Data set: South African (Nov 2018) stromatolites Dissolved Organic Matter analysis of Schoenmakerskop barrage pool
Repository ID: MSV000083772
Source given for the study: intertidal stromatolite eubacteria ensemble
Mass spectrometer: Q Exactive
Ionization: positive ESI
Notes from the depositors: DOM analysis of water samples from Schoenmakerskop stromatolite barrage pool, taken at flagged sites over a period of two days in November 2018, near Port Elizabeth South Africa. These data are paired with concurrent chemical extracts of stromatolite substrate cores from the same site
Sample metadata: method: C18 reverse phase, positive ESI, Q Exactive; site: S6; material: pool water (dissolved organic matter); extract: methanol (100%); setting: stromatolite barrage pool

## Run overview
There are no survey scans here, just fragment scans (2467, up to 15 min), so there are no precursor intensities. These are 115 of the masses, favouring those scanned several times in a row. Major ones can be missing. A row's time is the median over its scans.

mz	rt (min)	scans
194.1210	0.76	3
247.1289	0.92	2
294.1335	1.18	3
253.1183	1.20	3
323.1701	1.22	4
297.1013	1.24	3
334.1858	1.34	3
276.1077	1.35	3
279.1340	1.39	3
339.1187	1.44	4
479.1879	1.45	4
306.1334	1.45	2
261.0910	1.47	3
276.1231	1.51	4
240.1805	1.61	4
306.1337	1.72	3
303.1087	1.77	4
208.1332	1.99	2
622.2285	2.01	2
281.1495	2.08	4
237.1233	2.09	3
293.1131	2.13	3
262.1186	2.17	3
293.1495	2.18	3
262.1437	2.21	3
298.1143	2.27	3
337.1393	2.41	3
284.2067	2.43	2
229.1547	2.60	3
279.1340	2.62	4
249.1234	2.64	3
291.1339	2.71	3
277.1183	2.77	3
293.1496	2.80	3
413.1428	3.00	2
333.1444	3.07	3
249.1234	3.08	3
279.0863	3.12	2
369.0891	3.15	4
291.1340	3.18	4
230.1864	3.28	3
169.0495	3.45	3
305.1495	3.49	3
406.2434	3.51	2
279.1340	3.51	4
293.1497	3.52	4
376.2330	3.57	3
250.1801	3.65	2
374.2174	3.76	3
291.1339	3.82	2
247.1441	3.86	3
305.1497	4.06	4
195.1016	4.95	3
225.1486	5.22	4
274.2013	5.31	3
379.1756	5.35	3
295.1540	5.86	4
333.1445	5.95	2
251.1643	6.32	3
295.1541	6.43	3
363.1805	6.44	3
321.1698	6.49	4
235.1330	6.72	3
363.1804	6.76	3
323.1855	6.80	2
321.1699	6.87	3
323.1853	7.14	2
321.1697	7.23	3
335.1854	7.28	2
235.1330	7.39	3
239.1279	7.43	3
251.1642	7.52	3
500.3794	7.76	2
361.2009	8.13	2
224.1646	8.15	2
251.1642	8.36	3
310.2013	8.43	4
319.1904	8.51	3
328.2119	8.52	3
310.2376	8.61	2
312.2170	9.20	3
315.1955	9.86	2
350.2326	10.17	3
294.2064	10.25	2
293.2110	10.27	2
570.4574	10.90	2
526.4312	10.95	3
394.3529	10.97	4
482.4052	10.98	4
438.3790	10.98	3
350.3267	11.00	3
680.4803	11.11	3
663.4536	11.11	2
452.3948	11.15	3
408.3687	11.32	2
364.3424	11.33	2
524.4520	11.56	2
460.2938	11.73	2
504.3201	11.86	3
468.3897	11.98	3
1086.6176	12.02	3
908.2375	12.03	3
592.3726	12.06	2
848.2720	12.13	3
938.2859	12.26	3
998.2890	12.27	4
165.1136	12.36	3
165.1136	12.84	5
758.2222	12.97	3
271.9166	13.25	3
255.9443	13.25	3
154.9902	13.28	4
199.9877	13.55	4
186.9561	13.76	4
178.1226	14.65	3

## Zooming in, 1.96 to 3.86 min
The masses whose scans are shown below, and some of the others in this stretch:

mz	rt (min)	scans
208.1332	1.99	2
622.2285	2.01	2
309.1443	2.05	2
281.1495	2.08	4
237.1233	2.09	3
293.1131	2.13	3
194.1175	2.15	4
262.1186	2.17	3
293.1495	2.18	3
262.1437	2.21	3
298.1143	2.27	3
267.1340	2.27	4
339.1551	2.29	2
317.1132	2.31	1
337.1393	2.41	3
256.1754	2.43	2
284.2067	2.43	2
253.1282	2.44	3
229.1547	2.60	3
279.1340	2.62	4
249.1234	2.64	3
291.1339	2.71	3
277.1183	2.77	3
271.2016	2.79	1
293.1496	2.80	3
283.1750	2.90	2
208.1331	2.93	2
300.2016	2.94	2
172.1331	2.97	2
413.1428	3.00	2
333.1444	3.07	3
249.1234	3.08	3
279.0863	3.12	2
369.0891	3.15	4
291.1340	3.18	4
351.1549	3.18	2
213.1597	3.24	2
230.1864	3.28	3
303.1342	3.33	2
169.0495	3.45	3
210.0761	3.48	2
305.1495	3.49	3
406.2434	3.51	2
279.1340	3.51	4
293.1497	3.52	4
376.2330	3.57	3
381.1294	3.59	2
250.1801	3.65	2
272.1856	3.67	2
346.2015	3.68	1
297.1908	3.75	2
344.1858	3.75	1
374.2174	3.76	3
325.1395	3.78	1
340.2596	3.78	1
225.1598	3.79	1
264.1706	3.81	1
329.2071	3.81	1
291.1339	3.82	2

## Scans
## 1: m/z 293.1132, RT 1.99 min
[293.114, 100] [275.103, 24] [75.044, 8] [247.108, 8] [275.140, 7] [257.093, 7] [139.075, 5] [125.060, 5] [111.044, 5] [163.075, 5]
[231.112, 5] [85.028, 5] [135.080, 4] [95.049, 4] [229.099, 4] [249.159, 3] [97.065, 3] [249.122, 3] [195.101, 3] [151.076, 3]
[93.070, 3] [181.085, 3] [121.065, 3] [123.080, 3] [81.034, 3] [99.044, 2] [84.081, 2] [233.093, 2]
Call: Ion formula C14H17N2O5+; adduct and structure open. (p = 0.99).
Fragment ions: 75.044 C3H7O2+; 81.034 C5H5O+; 84.081 C5H10N+; 85.028 C4H5O2+; 93.070 C7H9+; 95.049 C6H7O+ (loss of C8H10N2O4); 97.065 C6H9O+ (loss of C8H8N2O4); 99.044 C5H7O2+ (loss of C9H10N2O3); 111.044 C6H7O2+ (loss of C8H10N2O3); 121.065 C8H9O+ (loss of C6H8N2O4); 125.060 C7H9O2+ (loss of C7H8N2O3); 139.075 C8H11O2+ (loss of C6H6N2O3); 151.076 C9H11O2+ (loss of C5H6N2O3); 163.075 C10H11O2+ (loss of C4H6N2O3); 181.085 C10H13O3+ (loss of C4H4N2O2); 195.101 C11H15O3+ (loss of C3H2N2O2); 231.112 C13H15N2O2+ (loss of CH2O3); 233.093 C12H13N2O3+ (loss of C2H4O2); 247.108 C13H15N2O3+ (loss of CH2O2); 275.103 C14H15N2O4+ (loss of H2O); 293.114 C14H17N2O5+ (precursor)

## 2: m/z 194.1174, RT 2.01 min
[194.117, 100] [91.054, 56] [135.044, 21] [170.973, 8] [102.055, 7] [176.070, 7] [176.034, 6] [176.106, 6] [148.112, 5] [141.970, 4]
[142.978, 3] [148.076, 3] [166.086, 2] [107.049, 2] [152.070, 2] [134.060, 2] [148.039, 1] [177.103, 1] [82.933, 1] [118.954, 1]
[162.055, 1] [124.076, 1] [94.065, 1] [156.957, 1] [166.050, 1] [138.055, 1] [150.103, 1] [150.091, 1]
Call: Ion formula C11H16NO2+; adduct and structure open. (p = 0.99).
Fragment ions: 91.054 C7H7+ (loss of C4H9NO2); 102.055 C4H8NO2+ (loss of C7H8); 135.044 C8H7O2+ (loss of C3H9N); 148.076 C9H10NO+ (loss of C2H6O); 148.112 C10H14N+ (loss of CH2O2); 176.106 C11H14NO+ (loss of H2O); 194.117 C11H16NO2+ (precursor)

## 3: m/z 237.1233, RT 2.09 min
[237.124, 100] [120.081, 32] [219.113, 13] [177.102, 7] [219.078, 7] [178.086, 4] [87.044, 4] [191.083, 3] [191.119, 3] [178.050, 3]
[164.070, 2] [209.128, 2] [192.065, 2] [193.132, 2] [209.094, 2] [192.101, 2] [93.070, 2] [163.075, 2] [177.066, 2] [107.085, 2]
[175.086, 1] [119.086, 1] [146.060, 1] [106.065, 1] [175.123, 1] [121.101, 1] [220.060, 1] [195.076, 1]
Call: C12H17N2O3+; most likely C12H16N2O3 as [M+H]+. No structure assigned. (p = 0.89).
Fragment ions: 87.044 C4H7O2+ (loss of C8H10N2O); 93.070 C7H9+ (loss of C5H8N2O3); 106.065 C7H8N+ (loss of C5H9NO3); 107.085 C8H11+ (loss of C4H6N2O3); 119.086 C9H11+ (loss of C3H6N2O3); 120.081 C8H10N+ (loss of C4H7NO3); 146.060 C9H8NO+ (loss of C3H9NO2); 163.075 C10H11O2+ (loss of C2H6N2O); 164.070 C9H10NO2+ (loss of C3H7NO); 175.086 C10H11N2O+ (loss of C2H6O2); 177.066 C9H9N2O2+ (loss of C3H8O); 177.102 C10H13N2O+ (loss of C2H4O2); 178.050 C9H8NO3+ (loss of C3H9N); 178.086 C10H12NO2+ (loss of C2H5NO); 192.065 C10H10NO3+ (loss of C2H7N); 192.101 C11H14NO2+ (loss of CH3NO); 209.128 C11H17N2O2+ (loss of CO); 219.113 C12H15N2O2+ (loss of H2O); 237.124 C12H17N2O3+ (precursor)

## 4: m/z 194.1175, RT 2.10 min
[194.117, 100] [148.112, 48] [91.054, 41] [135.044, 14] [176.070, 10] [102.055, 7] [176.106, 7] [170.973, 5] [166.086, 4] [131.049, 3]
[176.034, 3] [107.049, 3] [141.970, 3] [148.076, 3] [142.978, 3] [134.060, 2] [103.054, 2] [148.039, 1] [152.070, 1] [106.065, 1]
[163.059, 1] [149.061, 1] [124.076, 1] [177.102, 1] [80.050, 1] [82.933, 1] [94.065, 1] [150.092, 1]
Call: C11H16NO2+; most likely C11H15NO2 as [M+H]+. No structure assigned. (p = 0.96).
Fragment ions: 91.054 C7H7+ (loss of C4H9NO2); 102.055 C4H8NO2+ (loss of C7H8); 103.054 C8H7+ (loss of C3H9NO2); 107.049 C7H7O+ (loss of C4H9NO); 131.049 C9H7O+; 134.060 C8H8NO+ (loss of C3H8O); 135.044 C8H7O2+ (loss of C3H9N); 148.076 C9H10NO+ (loss of C2H6O); 148.112 C10H14N+ (loss of CH2O2); 166.086 C9H12NO2+ (loss of C2H4); 176.106 C11H14NO+ (loss of H2O); 194.117 C11H16NO2+ (precursor)

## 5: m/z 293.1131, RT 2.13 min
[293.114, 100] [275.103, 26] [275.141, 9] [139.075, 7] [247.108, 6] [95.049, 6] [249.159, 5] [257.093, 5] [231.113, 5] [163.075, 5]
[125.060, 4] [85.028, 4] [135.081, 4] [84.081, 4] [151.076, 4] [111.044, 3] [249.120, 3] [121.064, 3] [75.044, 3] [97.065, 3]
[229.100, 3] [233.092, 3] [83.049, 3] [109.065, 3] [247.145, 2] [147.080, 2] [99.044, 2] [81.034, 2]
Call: Ion formula C14H17N2O5+; adduct and structure open. (p = 0.99).
Fragment ions: 75.044 C3H7O2+; 81.034 C5H5O+; 83.049 C5H7O+; 84.081 C5H10N+; 85.028 C4H5O2+; 95.049 C6H7O+ (loss of C8H10N2O4); 97.065 C6H9O+ (loss of C8H8N2O4); 99.044 C5H7O2+ (loss of C9H10N2O3); 109.065 C7H9O+ (loss of C7H8N2O4); 111.044 C6H7O2+ (loss of C8H10N2O3); 121.064 C8H9O+ (loss of C6H8N2O4); 125.060 C7H9O2+ (loss of C7H8N2O3); 139.075 C8H11O2+ (loss of C6H6N2O3); 147.080 C10H11O+ (loss of C4H6N2O4); 151.076 C9H11O2+ (loss of C5H6N2O3); 163.075 C10H11O2+ (loss of C4H6N2O3); 231.113 C13H15N2O2+ (loss of CH2O3); 233.092 C12H13N2O3+ (loss of C2H4O2); 247.108 C13H15N2O3+ (loss of CH2O2); 275.103 C14H15N2O4+ (loss of H2O); 293.114 C14H17N2O5+ (precursor)

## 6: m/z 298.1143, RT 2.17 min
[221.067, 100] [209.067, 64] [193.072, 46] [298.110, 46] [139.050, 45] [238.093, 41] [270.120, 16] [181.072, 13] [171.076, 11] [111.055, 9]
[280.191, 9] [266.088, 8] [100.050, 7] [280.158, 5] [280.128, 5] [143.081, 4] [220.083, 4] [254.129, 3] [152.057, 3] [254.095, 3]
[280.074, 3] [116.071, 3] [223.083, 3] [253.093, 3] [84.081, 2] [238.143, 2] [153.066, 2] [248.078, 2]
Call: Ion formula C11H16N5O5+; adduct and structure open. (p = 1.00).
Fragment ions: 100.050 C3H6N3O+ (loss of C8H10N2O4); 111.055 C5H7N2O+ (loss of C6H9N3O4); 139.050 C6H7N2O2+ (loss of C5H9N3O3); 143.081 C6H11N2O2+ (loss of C5H5N3O3); 171.076 C7H11N2O3+ (loss of C4H5N3O2); 181.072 C7H9N4O2+ (loss of C4H7NO3); 193.072 C8H9N4O2+ (loss of C3H7NO3); 209.067 C8H9N4O3+ (loss of C3H7NO2); 221.067 C9H9N4O3+ (loss of C2H7NO2); 238.093 C9H12N5O3+ (loss of C2H4O2); 266.088 C10H12N5O4+ (loss of CH4O); 270.120 C10H16N5O4+ (loss of CO)

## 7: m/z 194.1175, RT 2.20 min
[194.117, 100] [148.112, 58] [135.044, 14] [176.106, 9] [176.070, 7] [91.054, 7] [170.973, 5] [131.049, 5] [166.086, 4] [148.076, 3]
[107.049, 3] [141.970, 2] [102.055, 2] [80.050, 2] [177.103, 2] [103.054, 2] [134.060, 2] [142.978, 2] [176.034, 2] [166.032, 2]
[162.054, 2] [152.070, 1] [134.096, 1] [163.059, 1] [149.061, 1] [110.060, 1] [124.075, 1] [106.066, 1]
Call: C11H16NO2+; most likely C11H15NO2 as [M+H]+. No structure assigned. (p = 0.94). Likely class: Carboxylic acids and derivatives.
Fragment ions: 91.054 C7H7+ (loss of C4H9NO2); 102.055 C4H8NO2+ (loss of C7H8); 107.049 C7H7O+ (loss of C4H9NO); 131.049 C9H7O+; 135.044 C8H7O2+ (loss of C3H9N); 148.076 C9H10NO+ (loss of C2H6O); 148.112 C10H14N+ (loss of CH2O2); 166.086 C9H12NO2+ (loss of C2H4); 176.106 C11H14NO+ (loss of H2O); 194.117 C11H16NO2+ (precursor)
Ranked candidates for C11H15NO2 [M+H]+: 0.35 N,N-Dimethyl-phenylalanine, CN(C)C(Cc1ccccc1)C(=O)O; 0.65 not listed

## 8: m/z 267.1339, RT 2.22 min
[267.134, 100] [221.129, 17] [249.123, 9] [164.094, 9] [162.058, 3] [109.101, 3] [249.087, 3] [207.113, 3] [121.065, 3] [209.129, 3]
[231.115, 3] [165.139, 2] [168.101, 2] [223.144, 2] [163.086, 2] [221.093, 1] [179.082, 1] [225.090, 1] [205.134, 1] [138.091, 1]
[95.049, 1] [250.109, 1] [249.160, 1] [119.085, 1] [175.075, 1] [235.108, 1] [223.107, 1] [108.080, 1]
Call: C13H19N2O4+; most likely C13H18N2O4 as [M+H]+. No structure assigned. (p = 0.72).
Fragment ions: 95.049 C6H7O+ (loss of C7H12N2O3); 108.080 C7H10N+ (loss of C6H9NO4); 109.101 C8H13+ (loss of C5H6N2O4); 119.085 C9H11+ (loss of C4H8N2O4); 121.065 C8H9O+ (loss of C5H10N2O3); 138.091 C8H12NO+ (loss of C5H7NO3); 163.086 C9H11N2O+ (loss of C4H8O3); 164.094 C9H12N2O+•; 165.139 C10H17N2+ (loss of C3H2O4); 168.101 C9H14NO2+ (loss of C4H5NO2); 175.075 C11H11O2+ (loss of C2H8N2O2); 179.082 C9H11N2O2+ (loss of C4H8O2); 205.134 C12H17N2O+ (loss of CH2O3); 207.113 C11H15N2O2+ (loss of C2H4O2); 209.129 C11H17N2O2+ (loss of C2H2O2); 221.129 C12H17N2O2+ (loss of CH2O2); 223.107 C11H15N2O3+ (loss of C2H4O); 223.144 C12H19N2O2+ (loss of CO2); 235.108 C12H15N2O3+ (loss of CH4O); 249.123 C13H17N2O3+ (loss of H2O); 267.134 C13H19N2O4+ (precursor)

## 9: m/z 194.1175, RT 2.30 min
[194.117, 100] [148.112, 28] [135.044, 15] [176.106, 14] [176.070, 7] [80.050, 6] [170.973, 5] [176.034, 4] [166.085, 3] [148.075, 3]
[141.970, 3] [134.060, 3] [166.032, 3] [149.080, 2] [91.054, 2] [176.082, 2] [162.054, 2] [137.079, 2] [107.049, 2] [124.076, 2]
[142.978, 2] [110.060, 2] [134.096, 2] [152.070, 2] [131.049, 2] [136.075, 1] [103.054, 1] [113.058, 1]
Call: C11H16NO2+; most likely C11H15NO2 as [M+H]+. No structure assigned. (p = 0.93).
Fragment ions: 80.050 C5H6N+ (loss of C6H10O2); 91.054 C7H7+ (loss of C4H9NO2); 103.054 C8H7+ (loss of C3H9NO2); 107.049 C7H7O+ (loss of C4H9NO); 110.060 C6H8NO+ (loss of C5H8O); 124.076 C7H10NO+ (loss of C4H6O); 131.049 C9H7O+; 134.060 C8H8NO+ (loss of C3H8O); 134.096 C9H12N+ (loss of C2H4O2); 135.044 C8H7O2+ (loss of C3H9N); 136.075 C8H10NO+ (loss of C3H6O); 148.075 C9H10NO+ (loss of C2H6O); 148.112 C10H14N+ (loss of CH2O2); 152.070 C8H10NO2+ (loss of C3H6); 166.085 C9H12NO2+ (loss of C2H4); 176.106 C11H14NO+ (loss of H2O); 194.117 C11H16NO2+ (precursor)

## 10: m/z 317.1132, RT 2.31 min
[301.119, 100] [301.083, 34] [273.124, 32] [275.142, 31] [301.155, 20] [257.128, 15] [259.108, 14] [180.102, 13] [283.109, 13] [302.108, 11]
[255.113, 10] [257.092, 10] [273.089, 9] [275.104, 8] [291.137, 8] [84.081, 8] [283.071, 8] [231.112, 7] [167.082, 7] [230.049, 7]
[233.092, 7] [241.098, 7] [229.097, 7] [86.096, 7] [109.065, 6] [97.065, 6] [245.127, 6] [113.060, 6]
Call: Best ion formula, uncertain: C16H17N2O5+.

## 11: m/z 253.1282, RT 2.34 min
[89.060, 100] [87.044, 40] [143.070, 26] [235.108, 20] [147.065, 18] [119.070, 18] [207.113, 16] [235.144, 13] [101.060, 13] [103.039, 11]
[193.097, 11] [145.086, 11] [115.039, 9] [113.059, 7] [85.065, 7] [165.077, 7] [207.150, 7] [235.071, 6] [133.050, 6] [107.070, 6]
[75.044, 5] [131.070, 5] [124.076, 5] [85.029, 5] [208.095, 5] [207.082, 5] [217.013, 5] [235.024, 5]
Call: Ion formula C10H21O7+; adduct and structure open. (p = 0.99).
Fragment ions: 75.044 C3H7O2+ (loss of C7H14O5); 85.029 C4H5O2+; 85.065 C5H9O+ (loss of C5H12O6); 87.044 C4H7O2+ (loss of C6H14O5); 89.060 C4H9O2+ (loss of C6H12O5); 101.060 C5H9O2+ (loss of C5H12O5); 103.039 C4H7O3+ (loss of C6H14O4); 107.070 C4H11O3+ (loss of C6H10O4); 113.059 C6H9O2+; 115.039 C5H7O3+; 119.070 C5H11O3+ (loss of C5H10O4); 131.070 C6H11O3+ (loss of C4H10O4); 133.050 C5H9O4+ (loss of C5H12O3); 143.070 C7H11O3+; 145.086 C7H13O3+ (loss of C3H8O4); 147.065 C6H11O4+ (loss of C4H10O3)

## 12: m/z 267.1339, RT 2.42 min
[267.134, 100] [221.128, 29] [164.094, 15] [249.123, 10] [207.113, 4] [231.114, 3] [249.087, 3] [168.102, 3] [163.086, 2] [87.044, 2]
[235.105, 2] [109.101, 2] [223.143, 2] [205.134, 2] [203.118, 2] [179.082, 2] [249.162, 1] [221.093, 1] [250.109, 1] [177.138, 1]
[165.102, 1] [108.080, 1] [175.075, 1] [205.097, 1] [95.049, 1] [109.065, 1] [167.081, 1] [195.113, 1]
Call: C13H19N2O4+; most likely C13H18N2O4 as [M+H]+. No structure assigned. (p = 0.75).
Fragment ions: 87.044 C4H7O2+ (loss of C9H12N2O2); 109.101 C8H13+ (loss of C5H6N2O4); 163.086 C9H11N2O+ (loss of C4H8O3); 164.094 C9H12N2O+•; 168.102 C9H14NO2+ (loss of C4H5NO2); 179.082 C9H11N2O2+ (loss of C4H8O2); 203.118 C12H15N2O+ (loss of CH2O2 + H2O); 205.134 C12H17N2O+ (loss of CH2O3); 207.113 C11H15N2O2+ (loss of C2H4O2); 221.128 C12H17N2O2+ (loss of CH2O2); 223.143 C12H19N2O2+ (loss of CO2); 249.123 C13H17N2O3+ (loss of H2O); 267.134 C13H19N2O4+ (precursor)

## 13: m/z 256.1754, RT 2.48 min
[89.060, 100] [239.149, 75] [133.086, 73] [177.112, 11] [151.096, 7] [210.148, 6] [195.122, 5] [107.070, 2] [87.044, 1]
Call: C10H22O6, seen as [M+NH4]+; assigned to pentaethylene glycol, OCCOCCOCCOCCOCCO. (p = 0.91). Likely class: Organooxygen compounds.
Fragment ions: 89.060 C4H9O2+ (piece *CCOCCO); 151.096 C6H15O4+ (piece *OCCOCCOCCO); 177.112 C8H17O4+ (piece *CCOCCOCCOCCO); 195.122 C8H19O5+ (piece *OCCOCCOCCOCCO); 239.149 C10H23O6+ (loss of NH3)
Ranked candidates for C10H22O6 [M+NH4]+: 0.91 pentaethylene glycol, OCCOCCOCCOCCOCCO; 0.09 not listed

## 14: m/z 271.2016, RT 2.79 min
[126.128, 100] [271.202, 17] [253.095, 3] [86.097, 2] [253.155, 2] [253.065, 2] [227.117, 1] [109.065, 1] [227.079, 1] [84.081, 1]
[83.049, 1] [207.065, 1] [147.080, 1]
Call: Best ion formula, uncertain: C14H27N2O3+. (p = 0.57). Likely class: Carboxylic acids and derivatives.
Fragment ions: 126.128 C8H16N+ (loss of C6H11NO3); 271.202 C14H27N2O3+ (precursor)

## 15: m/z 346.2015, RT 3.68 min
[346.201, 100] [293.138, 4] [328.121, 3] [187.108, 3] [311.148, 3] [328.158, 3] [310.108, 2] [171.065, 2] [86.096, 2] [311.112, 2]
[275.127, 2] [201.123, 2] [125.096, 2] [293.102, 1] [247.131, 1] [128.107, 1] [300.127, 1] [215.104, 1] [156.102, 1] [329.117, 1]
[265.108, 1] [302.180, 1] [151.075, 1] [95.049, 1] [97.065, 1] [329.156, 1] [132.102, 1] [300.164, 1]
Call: Best ion formula, uncertain: C20H28NO4+. This ion alone may not settle the call.

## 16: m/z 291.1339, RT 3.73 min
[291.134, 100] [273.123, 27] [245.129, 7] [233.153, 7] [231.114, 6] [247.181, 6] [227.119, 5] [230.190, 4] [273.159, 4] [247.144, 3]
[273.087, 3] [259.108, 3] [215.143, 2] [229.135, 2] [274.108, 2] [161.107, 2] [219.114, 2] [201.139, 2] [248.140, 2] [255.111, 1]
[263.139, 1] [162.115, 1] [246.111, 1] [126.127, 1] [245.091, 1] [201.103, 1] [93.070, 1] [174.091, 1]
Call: Ion formula C15H19N2O4+; adduct and structure open.

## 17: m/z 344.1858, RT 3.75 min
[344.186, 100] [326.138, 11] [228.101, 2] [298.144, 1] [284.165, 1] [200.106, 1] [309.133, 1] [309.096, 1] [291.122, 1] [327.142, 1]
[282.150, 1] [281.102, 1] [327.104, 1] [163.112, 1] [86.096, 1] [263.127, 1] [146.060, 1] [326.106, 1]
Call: Mass differences fit C2H6O to 298.144. Small ions: 163.112 C11H15O+, 86.096 C5H12N+.

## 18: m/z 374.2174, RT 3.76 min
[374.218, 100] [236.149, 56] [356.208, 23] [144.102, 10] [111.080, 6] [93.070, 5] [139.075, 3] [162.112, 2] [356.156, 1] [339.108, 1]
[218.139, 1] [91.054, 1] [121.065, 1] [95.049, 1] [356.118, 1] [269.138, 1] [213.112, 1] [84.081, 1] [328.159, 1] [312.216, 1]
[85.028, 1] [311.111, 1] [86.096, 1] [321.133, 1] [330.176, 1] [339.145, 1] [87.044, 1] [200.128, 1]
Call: A weak lead: LDGTS 8:2;O, C18H31NO7, [M+H]+. (p = 0.54).
Fragment ions: 93.070 C7H9+; 111.080 C7H11O+; 139.075 C8H11O2+; 144.102 C7H14NO2+; 162.112 C7H16NO3+; 236.149 C10H22NO5+ (loss of C8H10O2); 374.218 C18H32NO7+ (precursor)

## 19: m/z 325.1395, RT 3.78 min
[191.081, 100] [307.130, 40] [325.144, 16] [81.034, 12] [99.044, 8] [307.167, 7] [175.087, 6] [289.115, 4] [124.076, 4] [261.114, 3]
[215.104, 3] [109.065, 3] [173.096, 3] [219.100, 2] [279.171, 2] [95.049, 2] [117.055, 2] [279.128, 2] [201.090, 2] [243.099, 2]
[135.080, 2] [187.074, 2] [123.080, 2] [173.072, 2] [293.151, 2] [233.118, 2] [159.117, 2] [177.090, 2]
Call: Likely Quinoxalinedione + 2Methyl +, Cc1cc2[nH]c(=O)c(=O)n(CC(O)C(O)C(O)CO)c2cc1C or a close isomer (C15H20N2O6, [M+H]+). (p = 0.74).
Fragment ions: 81.034 C5H5O+; 99.044 C5H7O2+; 124.076 C7H10NO+; 175.087 C10H11N2O+ (loss of C5H10O5); 191.081 C10H11N2O2+ (loss of C5H10O4); 307.130 C15H19N2O5+ (loss of H2O)
Ranked candidates for C15H20N2O6 [M+H]+: 0.26 Quinoxalinedione + 2Methyl +, Cc1cc2[nH]c(=O)c(=O)n(CC(O)C(O)C(O)CO)c2cc1C; 0.74 not listed

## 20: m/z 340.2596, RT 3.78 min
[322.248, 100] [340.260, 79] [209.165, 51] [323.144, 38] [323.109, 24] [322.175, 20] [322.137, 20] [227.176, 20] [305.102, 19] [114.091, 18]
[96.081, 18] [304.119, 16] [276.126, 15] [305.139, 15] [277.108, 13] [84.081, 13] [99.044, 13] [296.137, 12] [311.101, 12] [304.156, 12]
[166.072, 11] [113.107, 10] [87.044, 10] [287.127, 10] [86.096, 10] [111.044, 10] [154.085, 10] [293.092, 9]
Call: C18H34N3O3+; most likely C18H33N3O3 as [M+H]+. No structure assigned. (p = 0.72).
Fragment ions: 84.081 C5H10N+; 86.096 C5H12N+; 87.044 C4H7O2+; 96.081 C6H10N+; 99.044 C5H7O2+; 111.044 C6H7O2+; 113.107 C6H13N2+; 114.091 C6H12NO+; 154.085 C8H12NO2+ (loss of C10H22N2O); 209.165 C12H21N2O+ (loss of C6H13NO2); 227.176 C12H23N2O2+ (loss of C6H11NO); 322.248 C18H32N3O2+ (loss of H2O); 340.260 C18H34N3O3+ (precursor)

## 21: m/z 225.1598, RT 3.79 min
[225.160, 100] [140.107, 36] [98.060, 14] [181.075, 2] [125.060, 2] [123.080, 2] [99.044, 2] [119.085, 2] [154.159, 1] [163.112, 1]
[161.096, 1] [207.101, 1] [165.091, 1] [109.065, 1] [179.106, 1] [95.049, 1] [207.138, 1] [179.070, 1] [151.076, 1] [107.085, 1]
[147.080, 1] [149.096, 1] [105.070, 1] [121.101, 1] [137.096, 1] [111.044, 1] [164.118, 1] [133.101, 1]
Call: C12H21N2O2+; most likely C12H20N2O2 as [M+H]+. No structure assigned. (p = 0.82).
Fragment ions: 98.060 C5H8NO+ (loss of C7H13NO); 99.044 C5H7O2+ (loss of C7H14N2); 119.085 C9H11+ (loss of C3H10N2O2); 125.060 C7H9O2+ (loss of C5H12N2); 140.107 C8H14NO+ (loss of C4H7NO); 154.159 C10H20N+ (loss of C2HNO2); 163.112 C11H15O+ (loss of CH6N2O); 225.160 C12H21N2O2+ (precursor)
Ranked candidates for C12H20N2O2 [M+H]+: 0.11 1-[4-(2-oxopyrrolidin-1-yl)butyl]pyrrolidin-2-one, O=C1CCCN1CCCCN1CCCC1=O; 0.06 N-[4-[[(E)-but-2-enoyl]amino]butyl]but-2-enamide, CC=CC(=O)NCCCCNC(=O)C=CC; 0.83 not listed

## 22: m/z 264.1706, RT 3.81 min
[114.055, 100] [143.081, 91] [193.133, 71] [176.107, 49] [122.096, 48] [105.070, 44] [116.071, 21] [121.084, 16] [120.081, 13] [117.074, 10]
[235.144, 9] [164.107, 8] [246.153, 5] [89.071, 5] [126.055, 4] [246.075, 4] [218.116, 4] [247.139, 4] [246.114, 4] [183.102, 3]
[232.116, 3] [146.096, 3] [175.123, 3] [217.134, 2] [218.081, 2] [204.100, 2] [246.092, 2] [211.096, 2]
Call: Small ions: 164.107 C10H14NO+, 143.081 C6H11N2O2+, 122.096 C8H12N+, 120.081 C8H10N+, 116.071 C5H10NO2+, 114.055 C5H8NO2+, 105.070 C8H9+, 89.071 C3H9N2O+. Candidate ion formulas, none certain: C14H22N3O2+ 0.48.

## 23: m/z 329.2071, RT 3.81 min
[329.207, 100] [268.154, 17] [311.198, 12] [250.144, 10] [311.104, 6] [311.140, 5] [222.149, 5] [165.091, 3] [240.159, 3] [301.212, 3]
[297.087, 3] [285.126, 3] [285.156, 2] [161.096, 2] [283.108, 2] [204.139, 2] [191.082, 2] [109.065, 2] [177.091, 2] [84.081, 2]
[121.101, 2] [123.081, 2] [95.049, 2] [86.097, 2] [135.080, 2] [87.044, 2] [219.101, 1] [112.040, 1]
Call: Best ion formula, uncertain: C16H29N2O5+. (p = 0.63).
Fragment ions: 84.081 C5H10N+; 86.097 C5H12N+; 87.044 C4H7O2+; 95.049 C6H7O+; 109.065 C7H9O+; 112.040 C5H6NO2+; 161.096 C11H13O+; 165.091 C10H13O2+ (loss of C6H16N2O3); 177.091 C11H13O2+; 204.139 C13H18NO+; 219.101 C13H15O3+; 222.149 C13H20NO2+ (loss of C3H9NO3); 240.159 C13H22NO3+ (loss of C3H7NO2); 250.144 C14H20NO3+; 268.154 C14H22NO4+ (loss of C2H7NO); 301.212 C15H29N2O4+ (loss of CO); 329.207 C16H29N2O5+ (precursor)

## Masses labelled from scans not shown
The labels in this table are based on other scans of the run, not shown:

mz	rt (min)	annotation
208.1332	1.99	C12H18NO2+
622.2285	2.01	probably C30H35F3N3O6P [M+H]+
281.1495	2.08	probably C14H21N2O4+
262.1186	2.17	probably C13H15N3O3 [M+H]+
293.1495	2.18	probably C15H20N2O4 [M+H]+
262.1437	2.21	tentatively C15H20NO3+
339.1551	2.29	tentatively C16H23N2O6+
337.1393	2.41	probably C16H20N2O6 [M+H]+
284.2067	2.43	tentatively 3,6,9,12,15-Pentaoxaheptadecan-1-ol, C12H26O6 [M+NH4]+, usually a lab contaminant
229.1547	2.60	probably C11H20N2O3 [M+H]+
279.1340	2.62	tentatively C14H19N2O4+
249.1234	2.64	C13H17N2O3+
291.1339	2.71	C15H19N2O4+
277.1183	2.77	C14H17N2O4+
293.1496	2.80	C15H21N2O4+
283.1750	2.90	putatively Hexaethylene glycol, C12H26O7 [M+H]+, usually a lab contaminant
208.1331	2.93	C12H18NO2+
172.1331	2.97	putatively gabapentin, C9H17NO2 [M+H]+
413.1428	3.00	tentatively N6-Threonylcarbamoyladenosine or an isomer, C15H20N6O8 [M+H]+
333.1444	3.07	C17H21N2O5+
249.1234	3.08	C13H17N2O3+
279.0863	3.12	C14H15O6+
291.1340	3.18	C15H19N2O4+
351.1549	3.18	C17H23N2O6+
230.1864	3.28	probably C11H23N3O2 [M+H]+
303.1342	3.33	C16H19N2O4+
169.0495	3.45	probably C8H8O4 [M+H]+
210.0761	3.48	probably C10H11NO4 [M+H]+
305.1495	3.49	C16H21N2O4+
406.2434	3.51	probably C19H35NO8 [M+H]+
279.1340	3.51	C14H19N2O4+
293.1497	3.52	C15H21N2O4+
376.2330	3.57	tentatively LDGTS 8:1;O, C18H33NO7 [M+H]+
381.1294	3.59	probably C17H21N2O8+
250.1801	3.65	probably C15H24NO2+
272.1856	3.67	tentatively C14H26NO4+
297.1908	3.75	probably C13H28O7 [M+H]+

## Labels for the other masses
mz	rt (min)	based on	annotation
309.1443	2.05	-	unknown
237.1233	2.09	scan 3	probably C12H16N2O3 [M+H]+
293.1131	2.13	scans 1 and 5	C14H17N2O5+
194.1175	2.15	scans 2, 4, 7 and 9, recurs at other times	probably C11H15NO2 [M+H]+ (perhaps background, or a peak's tail)
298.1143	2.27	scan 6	C11H16N5O5+
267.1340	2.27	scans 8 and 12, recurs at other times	probably C13H18N2O4 [M+H]+ (perhaps background, or a peak's tail)
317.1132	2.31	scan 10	tentatively C16H17N2O5+
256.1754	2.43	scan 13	pentaethylene glycol, C10H22O6 [M+NH4]+, usually a lab contaminant
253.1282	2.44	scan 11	C10H21O7+
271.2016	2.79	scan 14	tentatively C14H27N2O3+
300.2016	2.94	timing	probably [M+NH4]+ of the molecule that gives 283.1750 (putatively Hexaethylene glycol), usually a lab contaminant
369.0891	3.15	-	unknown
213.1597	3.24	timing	probably [M+H-NH3]+ of the molecule that gives 230.1864 (C11H23N3O2)
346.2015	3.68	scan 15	tentatively C20H28NO4+
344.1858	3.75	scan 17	unknown
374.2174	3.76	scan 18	tentatively LDGTS 8:2;O, C18H31NO7 [M+H]+
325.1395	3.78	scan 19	likely Quinoxalinedione + 2Methyl + or an isomer, C15H20N2O6 [M+H]+
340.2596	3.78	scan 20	probably C18H33N3O3 [M+H]+
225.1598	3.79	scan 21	probably C12H20N2O2 [M+H]+
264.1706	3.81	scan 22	unknown
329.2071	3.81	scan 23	tentatively C16H29N2O5+
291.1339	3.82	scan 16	probably C15H19N2O4+

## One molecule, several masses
- At 2.90 min, 2 masses probably come from one molecule, putatively Hexaethylene glycol (C12H26O7), usually a lab contaminant: 283.1750 [M+H]+ and 300.2016 [M+NH4]+.
- At 3.28 min, 2 masses probably come from one molecule, C11H23N3O2: 230.1864 [M+H]+ and 213.1597 [M+H-NH3]+.